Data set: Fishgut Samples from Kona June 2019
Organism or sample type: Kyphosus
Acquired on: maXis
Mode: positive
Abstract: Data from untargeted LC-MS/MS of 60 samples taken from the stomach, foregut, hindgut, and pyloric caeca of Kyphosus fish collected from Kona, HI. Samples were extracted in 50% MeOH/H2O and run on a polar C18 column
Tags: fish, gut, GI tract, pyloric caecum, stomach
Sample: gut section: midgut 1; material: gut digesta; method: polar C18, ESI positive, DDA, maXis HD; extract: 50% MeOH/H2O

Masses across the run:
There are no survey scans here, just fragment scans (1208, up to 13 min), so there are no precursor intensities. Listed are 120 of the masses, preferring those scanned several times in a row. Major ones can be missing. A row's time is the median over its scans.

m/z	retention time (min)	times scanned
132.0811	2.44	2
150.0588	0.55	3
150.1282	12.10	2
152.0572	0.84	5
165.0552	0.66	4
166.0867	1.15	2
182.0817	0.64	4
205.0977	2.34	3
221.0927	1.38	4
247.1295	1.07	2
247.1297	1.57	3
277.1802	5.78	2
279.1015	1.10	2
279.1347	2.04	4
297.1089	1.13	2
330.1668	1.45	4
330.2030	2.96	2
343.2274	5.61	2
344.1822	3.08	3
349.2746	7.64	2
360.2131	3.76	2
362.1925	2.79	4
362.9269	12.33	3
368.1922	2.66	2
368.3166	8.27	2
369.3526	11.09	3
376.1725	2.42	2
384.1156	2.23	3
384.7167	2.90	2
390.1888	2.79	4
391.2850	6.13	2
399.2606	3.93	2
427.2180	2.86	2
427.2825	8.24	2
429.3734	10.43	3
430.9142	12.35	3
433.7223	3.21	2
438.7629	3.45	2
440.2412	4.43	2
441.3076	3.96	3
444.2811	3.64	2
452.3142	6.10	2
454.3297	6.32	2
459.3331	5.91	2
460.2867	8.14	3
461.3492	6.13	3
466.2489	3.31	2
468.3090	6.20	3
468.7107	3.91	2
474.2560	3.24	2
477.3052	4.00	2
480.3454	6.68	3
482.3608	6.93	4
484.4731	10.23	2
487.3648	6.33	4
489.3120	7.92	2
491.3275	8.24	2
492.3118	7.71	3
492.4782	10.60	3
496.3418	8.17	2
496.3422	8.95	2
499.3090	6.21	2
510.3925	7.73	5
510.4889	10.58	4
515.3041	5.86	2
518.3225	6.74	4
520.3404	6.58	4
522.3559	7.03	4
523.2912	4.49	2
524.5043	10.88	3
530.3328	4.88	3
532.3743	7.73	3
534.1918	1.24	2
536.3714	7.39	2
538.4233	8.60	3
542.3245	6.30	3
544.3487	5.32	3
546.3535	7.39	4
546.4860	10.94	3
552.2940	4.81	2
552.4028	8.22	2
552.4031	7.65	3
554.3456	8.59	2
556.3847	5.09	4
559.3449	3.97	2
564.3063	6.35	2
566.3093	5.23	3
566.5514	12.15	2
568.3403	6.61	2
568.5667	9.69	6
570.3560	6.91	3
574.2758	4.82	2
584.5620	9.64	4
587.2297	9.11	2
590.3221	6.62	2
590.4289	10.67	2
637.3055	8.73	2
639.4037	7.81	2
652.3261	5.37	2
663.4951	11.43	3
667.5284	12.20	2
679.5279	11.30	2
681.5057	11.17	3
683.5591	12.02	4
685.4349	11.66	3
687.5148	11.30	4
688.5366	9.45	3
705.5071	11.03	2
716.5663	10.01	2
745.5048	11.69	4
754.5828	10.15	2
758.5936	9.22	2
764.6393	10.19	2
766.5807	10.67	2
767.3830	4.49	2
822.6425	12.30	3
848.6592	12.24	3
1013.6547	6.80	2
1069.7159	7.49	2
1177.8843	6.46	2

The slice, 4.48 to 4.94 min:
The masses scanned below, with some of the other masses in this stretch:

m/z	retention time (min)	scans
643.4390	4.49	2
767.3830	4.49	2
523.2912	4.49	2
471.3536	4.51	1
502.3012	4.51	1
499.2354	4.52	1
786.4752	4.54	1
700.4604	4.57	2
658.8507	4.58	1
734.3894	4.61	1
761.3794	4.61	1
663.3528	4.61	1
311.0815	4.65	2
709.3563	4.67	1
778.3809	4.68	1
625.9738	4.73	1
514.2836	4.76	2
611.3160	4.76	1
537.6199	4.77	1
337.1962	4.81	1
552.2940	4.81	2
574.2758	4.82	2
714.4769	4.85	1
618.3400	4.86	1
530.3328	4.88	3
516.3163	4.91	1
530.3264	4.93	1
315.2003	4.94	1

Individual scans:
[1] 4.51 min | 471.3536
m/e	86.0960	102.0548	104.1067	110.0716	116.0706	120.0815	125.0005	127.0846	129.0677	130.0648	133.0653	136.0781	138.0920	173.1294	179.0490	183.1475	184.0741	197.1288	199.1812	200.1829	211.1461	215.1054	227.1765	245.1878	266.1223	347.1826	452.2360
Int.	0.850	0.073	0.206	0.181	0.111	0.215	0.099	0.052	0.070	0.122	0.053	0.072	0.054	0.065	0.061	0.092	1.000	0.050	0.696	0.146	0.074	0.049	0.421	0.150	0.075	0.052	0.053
Small ions: 138.0920 C8H12NO+, 130.0648 C9H8N+, 120.0815 C8H10N+, 116.0706 C5H10NO2+, 110.0716 C5H8N3+, 104.1067 C5H14NO+, 102.0548 C4H8NO2+, 86.0960 C5H12N+. Possible markers: 120.0815 (phenylalanine immonium), 110.0716 (histidine immonium), 104.1067 (choline). No formula scored well. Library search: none.

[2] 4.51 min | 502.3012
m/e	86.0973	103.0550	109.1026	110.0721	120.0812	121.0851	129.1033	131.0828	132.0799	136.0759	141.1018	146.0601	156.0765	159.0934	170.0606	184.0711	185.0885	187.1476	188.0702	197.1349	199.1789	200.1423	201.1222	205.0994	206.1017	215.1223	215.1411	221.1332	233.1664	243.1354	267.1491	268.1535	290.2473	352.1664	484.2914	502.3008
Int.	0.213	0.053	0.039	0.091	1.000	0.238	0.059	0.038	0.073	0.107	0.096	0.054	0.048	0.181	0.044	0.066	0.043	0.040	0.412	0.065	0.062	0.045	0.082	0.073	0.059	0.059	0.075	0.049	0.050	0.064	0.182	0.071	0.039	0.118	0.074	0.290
Small ions: 136.0759 C8H10NO+, 120.0812 C8H10N+, 103.0550 C8H7+, 86.0973 C5H12N+. Possible markers: 120.0812 (phenylalanine immonium). No formula scored well. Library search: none.

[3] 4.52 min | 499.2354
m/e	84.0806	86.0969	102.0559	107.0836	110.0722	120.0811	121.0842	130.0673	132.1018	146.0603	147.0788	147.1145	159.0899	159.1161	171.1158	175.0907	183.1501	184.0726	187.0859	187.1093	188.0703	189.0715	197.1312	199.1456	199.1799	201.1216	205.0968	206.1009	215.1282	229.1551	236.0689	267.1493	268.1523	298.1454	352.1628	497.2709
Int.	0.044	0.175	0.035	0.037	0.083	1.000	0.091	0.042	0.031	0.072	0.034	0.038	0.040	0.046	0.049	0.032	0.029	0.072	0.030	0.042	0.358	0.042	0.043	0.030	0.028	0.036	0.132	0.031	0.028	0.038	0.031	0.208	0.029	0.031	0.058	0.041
Ion C29H31N4O4+, likely [M+H]+ of C29H30N4O4; structure open.
Annotated peaks: 267.1493: C17H19N2O+; 205.0968: C11H13N2O2+; 188.0703: C11H10NO2+; 146.0603: C9H8NO+; 120.0811: C8H10N+; 110.0722: C5H8N3+; 86.0969: C5H12N+; 84.0806: C5H10N+
Chance of each structure for C29H30N4O4 [M+H]+: NC(Cc1ccccc1)C(=O)NC(Cc1ccccc1)C(=O)NC(Cc1c[nH]c2ccccc12)C(=O)O (23%); NC(Cc1ccccc1)C(=O)NC(Cc1ccccc1)NC(=O)C(Cc1c[nH]c2ccccc12)C(=O)O (5%); NC(Cc1ccccc1)C(=O)NC(Cc1c[nH]c2ccccc12)C(=O)NC(Cc1ccccc1)C(=O)O (5%); none of these (67%)

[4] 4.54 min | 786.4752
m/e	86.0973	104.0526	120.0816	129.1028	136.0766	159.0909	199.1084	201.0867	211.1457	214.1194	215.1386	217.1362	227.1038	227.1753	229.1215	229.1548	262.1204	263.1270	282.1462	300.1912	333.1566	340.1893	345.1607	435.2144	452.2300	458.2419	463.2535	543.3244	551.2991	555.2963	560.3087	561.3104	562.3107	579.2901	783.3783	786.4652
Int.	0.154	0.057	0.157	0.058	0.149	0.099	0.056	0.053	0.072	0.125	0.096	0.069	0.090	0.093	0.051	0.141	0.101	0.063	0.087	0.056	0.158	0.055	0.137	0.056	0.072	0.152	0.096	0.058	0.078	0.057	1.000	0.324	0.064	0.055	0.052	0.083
Small ions: 136.0766 C8H10NO+, 129.1028 C6H13N2O+, 120.0816 C8H10N+, 86.0973 C5H12N+. Possible markers: 120.0816 (phenylalanine immonium), 86.0973 (leucine or isoleucine immonium). No formula scored well. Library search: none.

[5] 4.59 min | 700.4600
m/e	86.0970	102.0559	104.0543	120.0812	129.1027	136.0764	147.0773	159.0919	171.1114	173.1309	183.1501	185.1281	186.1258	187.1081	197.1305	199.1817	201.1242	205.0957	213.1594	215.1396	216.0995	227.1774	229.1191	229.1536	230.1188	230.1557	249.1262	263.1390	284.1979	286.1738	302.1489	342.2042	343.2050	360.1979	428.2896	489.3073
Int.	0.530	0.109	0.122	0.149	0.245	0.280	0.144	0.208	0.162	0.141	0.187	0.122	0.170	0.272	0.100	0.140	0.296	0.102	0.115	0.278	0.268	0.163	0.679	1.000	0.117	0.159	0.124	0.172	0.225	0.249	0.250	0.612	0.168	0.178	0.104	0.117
Small ions: 159.0919 C10H11N2+, 147.0773 C5H11N2O3+, 136.0764 C8H10NO+, 129.1027 C6H13N2O+, 120.0812 C8H10N+, 102.0559 C4H8NO2+, 86.0970 C5H12N+. Possible markers: 159.0919 (tryptophan immonium), 136.0764 (tyrosine immonium), 86.0970 (leucine or isoleucine immonium). No formula scored well. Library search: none.

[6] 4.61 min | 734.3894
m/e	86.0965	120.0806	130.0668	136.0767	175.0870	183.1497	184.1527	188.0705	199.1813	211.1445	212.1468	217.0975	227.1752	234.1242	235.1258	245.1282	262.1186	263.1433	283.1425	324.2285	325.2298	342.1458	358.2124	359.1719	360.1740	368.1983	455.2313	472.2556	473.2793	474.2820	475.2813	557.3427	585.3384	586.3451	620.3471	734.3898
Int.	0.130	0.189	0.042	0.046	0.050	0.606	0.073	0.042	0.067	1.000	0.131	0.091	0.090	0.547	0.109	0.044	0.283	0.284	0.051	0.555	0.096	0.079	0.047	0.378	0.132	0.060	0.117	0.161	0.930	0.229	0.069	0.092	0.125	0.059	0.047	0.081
Small ions: 120.0806 C8H10N+, 86.0965 C5H12N+. Possible markers: 120.0806 (phenylalanine immonium). Tentative formulas, best first: C34H60N3O12S+ 0.12. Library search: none.

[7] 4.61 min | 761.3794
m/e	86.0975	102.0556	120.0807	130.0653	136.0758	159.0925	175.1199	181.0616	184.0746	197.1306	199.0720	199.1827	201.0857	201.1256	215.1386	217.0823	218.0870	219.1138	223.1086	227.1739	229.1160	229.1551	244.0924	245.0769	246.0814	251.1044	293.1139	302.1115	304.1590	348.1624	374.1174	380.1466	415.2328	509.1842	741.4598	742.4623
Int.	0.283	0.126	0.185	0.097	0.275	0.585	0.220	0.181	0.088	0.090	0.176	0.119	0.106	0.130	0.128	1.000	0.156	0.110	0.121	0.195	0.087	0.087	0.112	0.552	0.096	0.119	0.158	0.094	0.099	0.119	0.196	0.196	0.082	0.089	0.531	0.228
Small ions: 159.0925 C10H11N2+, 136.0758 C8H10NO+, 130.0653 C9H8N+, 120.0807 C8H10N+, 102.0556 C4H8NO2+. Possible markers: 159.0925 (tryptophan immonium), 136.0758 (tyrosine immonium), 120.0807 (phenylalanine immonium). No formula scored well. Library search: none.

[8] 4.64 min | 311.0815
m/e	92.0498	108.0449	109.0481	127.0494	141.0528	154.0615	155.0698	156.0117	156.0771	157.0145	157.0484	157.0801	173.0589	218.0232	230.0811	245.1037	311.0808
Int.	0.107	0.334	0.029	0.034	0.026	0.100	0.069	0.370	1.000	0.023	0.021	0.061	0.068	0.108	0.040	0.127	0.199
Likely Sulfadimethoxine, COc1cc(NS(=O)(=O)c2ccc(N)cc2)nc(OC)n1 (C12H14N4O4S, [M+H]+). Class: Benzene and substituted derivatives.
Annotated peaks: 311.0808: precursor; 245.1037: C12H13N4O2+ loss of H2O2S; 218.0232: C6H8N3O4S+ (piece *S(=O)(=O)Nc1cc(OC)nc(OC)n1); 156.0771: C6H10N3O2+ (piece *Nc1cc(OC)nc(OC)n1); 156.0117: C6H6NO2S+ (piece *S(=O)(=O)c1ccc(N)cc1); 155.0698: C8H11O3+; 154.0615: C6H8N3O2+ (piece *Nc1cc(OC)nc(OC)n1); 108.0449: C6H6NO+; 92.0498: C6H6N+ (piece *c1ccc(N)cc1)
Chance of each structure for C12H14N4O4S [M+H]+: Sulfadimethoxine, COc1cc(NS(=O)(=O)c2ccc(N)cc2)nc(OC)n1 (79%); sulphamoprine, COc1cc(OC)nc(NS(=O)(=O)c2ccc(N)cc2)n1 (9%); Sulfadoxine, COc1ncnc(NS(=O)(=O)c2ccc(N)cc2)c1OC (5%); none of these (7%)

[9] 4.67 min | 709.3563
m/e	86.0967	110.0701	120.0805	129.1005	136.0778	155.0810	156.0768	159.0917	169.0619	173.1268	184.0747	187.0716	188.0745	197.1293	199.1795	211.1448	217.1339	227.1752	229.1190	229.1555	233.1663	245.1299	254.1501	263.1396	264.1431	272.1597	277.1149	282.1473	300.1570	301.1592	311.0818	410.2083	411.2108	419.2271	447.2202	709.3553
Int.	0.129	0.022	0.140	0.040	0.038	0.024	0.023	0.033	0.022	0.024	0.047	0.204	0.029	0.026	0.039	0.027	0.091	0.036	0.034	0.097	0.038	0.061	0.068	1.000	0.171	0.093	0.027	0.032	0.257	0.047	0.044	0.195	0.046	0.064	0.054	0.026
Ion C36H49N6O9+, likely [M+H]+ of C36H48N6O9; structure open. Class: Polypeptides.
Annotated peaks: 709.3553: precursor; 447.2202: C17H31N6O8+; 410.2083: C23H28N3O4+; 311.0818: C20H11N2O2+; 300.1570: C13H22N3O5+; 263.1396: C14H19N2O3+; 254.1501: C12H20N3O3+; 245.1299: C14H17N2O2+; 229.1555: C11H21N2O3+; 217.1339: C13H17N2O+; 187.0716: C7H11N2O4+; 120.0805: C8H10N+; 86.0967: C5H12N+

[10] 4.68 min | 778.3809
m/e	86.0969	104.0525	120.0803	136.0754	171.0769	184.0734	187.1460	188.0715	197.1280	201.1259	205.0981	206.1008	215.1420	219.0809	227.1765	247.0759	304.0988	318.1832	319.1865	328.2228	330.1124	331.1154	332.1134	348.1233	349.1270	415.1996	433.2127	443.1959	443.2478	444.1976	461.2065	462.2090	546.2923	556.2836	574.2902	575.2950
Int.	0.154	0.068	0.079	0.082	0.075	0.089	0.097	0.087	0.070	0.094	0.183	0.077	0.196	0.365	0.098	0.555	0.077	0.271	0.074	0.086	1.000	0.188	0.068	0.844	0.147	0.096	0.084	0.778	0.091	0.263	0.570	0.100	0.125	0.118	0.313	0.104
Small ions: 171.0769 C7H11N2O3+, 86.0969 C5H12N+. No formula scored well. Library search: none.

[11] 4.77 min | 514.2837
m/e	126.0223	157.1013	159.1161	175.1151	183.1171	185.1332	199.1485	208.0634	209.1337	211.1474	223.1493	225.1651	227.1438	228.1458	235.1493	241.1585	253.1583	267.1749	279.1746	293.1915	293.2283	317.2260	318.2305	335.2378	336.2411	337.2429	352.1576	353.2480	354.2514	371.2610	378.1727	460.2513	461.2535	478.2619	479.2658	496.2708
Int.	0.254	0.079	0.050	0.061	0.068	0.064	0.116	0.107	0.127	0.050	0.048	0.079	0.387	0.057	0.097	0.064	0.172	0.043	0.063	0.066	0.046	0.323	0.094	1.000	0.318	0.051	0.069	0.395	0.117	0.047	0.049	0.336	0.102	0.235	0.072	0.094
Likely 7-oxo-taurodeoxycholate, CC(CCC(=O)NCCS(=O)(=O)O)C1CCC2C3C(=O)CC4CC(O)CCC4(C)C3CC(O)C12C (C26H43NO7S, [M+H]+). Class: Steroids and steroid derivatives.
Annotated peaks: 478.2619: C26H40NO5S+ loss of 2 H2O; 460.2513: C26H38NO4S+ loss of 3 H2O; 371.2610: C21H39O3S+; 353.2480: C24H33O2+; 352.1576: C18H26NO4S+; 335.2378: C24H31O+; 317.2260: C24H29+; 279.1746: C20H23O+; 267.1749: C19H23O+; 253.1583: C18H21O+; 241.1585: C17H21O+; 235.1493: C18H19+; 227.1438: C16H19O+; 225.1651: C17H21+; 223.1493: C17H19+; 209.1337: C16H17+; 208.0634: C7H14NO4S+ (piece *C(C)CCC(=O)NCCS(=O)(=O)O); 199.1485: C15H19+; 185.1332: C14H17+; 183.1171: C14H15+; 175.1151: C9H19OS+; 157.1013: C12H13+; 126.0223: C2H8NO3S+
Chance of each structure for C26H43NO7S [M+H]+: 7-oxo-taurodeoxycholate, CC(CCC(=O)NCCS(=O)(=O)O)C1CCC2C3C(=O)CC4CC(O)CCC4(C)C3CC(O)C12C (70%); none of these (30%)

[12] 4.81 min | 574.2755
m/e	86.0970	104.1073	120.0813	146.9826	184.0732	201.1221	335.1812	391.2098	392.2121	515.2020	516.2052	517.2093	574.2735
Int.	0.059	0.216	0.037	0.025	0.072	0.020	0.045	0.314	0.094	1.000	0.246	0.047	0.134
Precursor loses C3H9N to 515.2020. Small ions: 104.1073 C5H14NO+, 86.0970 C5H12N+. Possible markers: 104.1073 (choline). No formula scored well. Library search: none.

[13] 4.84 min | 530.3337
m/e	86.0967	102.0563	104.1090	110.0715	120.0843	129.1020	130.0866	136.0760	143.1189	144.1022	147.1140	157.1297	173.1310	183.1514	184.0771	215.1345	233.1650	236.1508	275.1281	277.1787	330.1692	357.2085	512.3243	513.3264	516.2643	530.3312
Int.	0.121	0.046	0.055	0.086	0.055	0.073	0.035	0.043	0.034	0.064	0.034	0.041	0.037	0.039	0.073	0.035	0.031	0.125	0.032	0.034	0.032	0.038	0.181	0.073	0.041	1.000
Precursor loses H2O to 512.3243. Small ions: 144.1022 C7H14NO2+, 136.0760 C8H10NO+, 130.0866 C6H12NO2+, 110.0715 C5H8N3+, 86.0967 C5H12N+. Possible markers: 136.0760 (tyrosine immonium), 110.0715 (histidine immonium), 86.0967 (leucine or isoleucine immonium). No formula scored well. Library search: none.

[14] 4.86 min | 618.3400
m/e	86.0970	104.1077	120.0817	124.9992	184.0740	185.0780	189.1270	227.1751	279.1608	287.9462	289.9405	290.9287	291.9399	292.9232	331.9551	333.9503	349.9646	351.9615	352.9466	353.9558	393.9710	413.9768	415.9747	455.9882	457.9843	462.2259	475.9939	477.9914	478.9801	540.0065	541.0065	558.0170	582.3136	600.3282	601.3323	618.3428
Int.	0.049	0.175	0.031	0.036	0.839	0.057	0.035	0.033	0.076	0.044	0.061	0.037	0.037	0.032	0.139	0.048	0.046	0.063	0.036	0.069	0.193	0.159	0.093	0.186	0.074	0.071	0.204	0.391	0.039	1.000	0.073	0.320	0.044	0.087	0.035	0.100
Tentative composition C30H53NO10P+. Some main peaks are unassigned, so the spectrum may be mixed.

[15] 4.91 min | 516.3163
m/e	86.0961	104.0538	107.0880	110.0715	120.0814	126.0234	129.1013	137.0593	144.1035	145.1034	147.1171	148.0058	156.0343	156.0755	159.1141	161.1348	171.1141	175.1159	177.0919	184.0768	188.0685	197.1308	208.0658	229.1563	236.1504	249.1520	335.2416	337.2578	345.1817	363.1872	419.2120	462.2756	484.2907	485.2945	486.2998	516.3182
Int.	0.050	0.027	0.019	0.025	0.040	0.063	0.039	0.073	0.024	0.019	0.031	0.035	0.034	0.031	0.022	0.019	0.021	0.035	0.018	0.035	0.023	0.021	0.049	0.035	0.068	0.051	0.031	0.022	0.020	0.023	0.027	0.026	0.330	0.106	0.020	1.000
Precursor loses CH4O to 484.2907. Small ions: 147.1171 C11H15+, 120.0814 C8H10N+, 110.0715 C5H8N3+, 86.0961 C5H12N+. Possible markers: 86.0961 (leucine or isoleucine immonium). No formula scored well. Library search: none.

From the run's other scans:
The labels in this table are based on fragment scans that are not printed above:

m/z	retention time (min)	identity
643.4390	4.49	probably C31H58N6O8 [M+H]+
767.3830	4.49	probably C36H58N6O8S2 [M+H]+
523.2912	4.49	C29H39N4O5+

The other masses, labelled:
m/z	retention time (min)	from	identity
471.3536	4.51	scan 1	not assigned
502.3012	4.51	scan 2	not assigned
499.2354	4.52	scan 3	probably C29H30N4O4 [M+H]+
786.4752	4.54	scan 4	not assigned
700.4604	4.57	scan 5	not assigned
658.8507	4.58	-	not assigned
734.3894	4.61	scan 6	not assigned
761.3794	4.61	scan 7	not assigned
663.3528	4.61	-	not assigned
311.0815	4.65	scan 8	likely Sulfadimethoxine, C12H14N4O4S [M+H]+, often an added standard
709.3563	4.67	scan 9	probably C36H48N6O9 [M+H]+
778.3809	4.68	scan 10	not assigned
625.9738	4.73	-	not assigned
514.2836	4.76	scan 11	likely 7-oxo-taurodeoxycholate, C26H43NO7S [M+H]+
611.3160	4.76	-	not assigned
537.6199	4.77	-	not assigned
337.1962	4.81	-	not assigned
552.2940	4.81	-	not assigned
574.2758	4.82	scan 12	not assigned
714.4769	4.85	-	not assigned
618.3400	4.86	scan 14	tentatively C30H53NO10P+ (the spectrum may be mixed)
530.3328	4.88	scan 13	not assigned
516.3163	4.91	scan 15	not assigned
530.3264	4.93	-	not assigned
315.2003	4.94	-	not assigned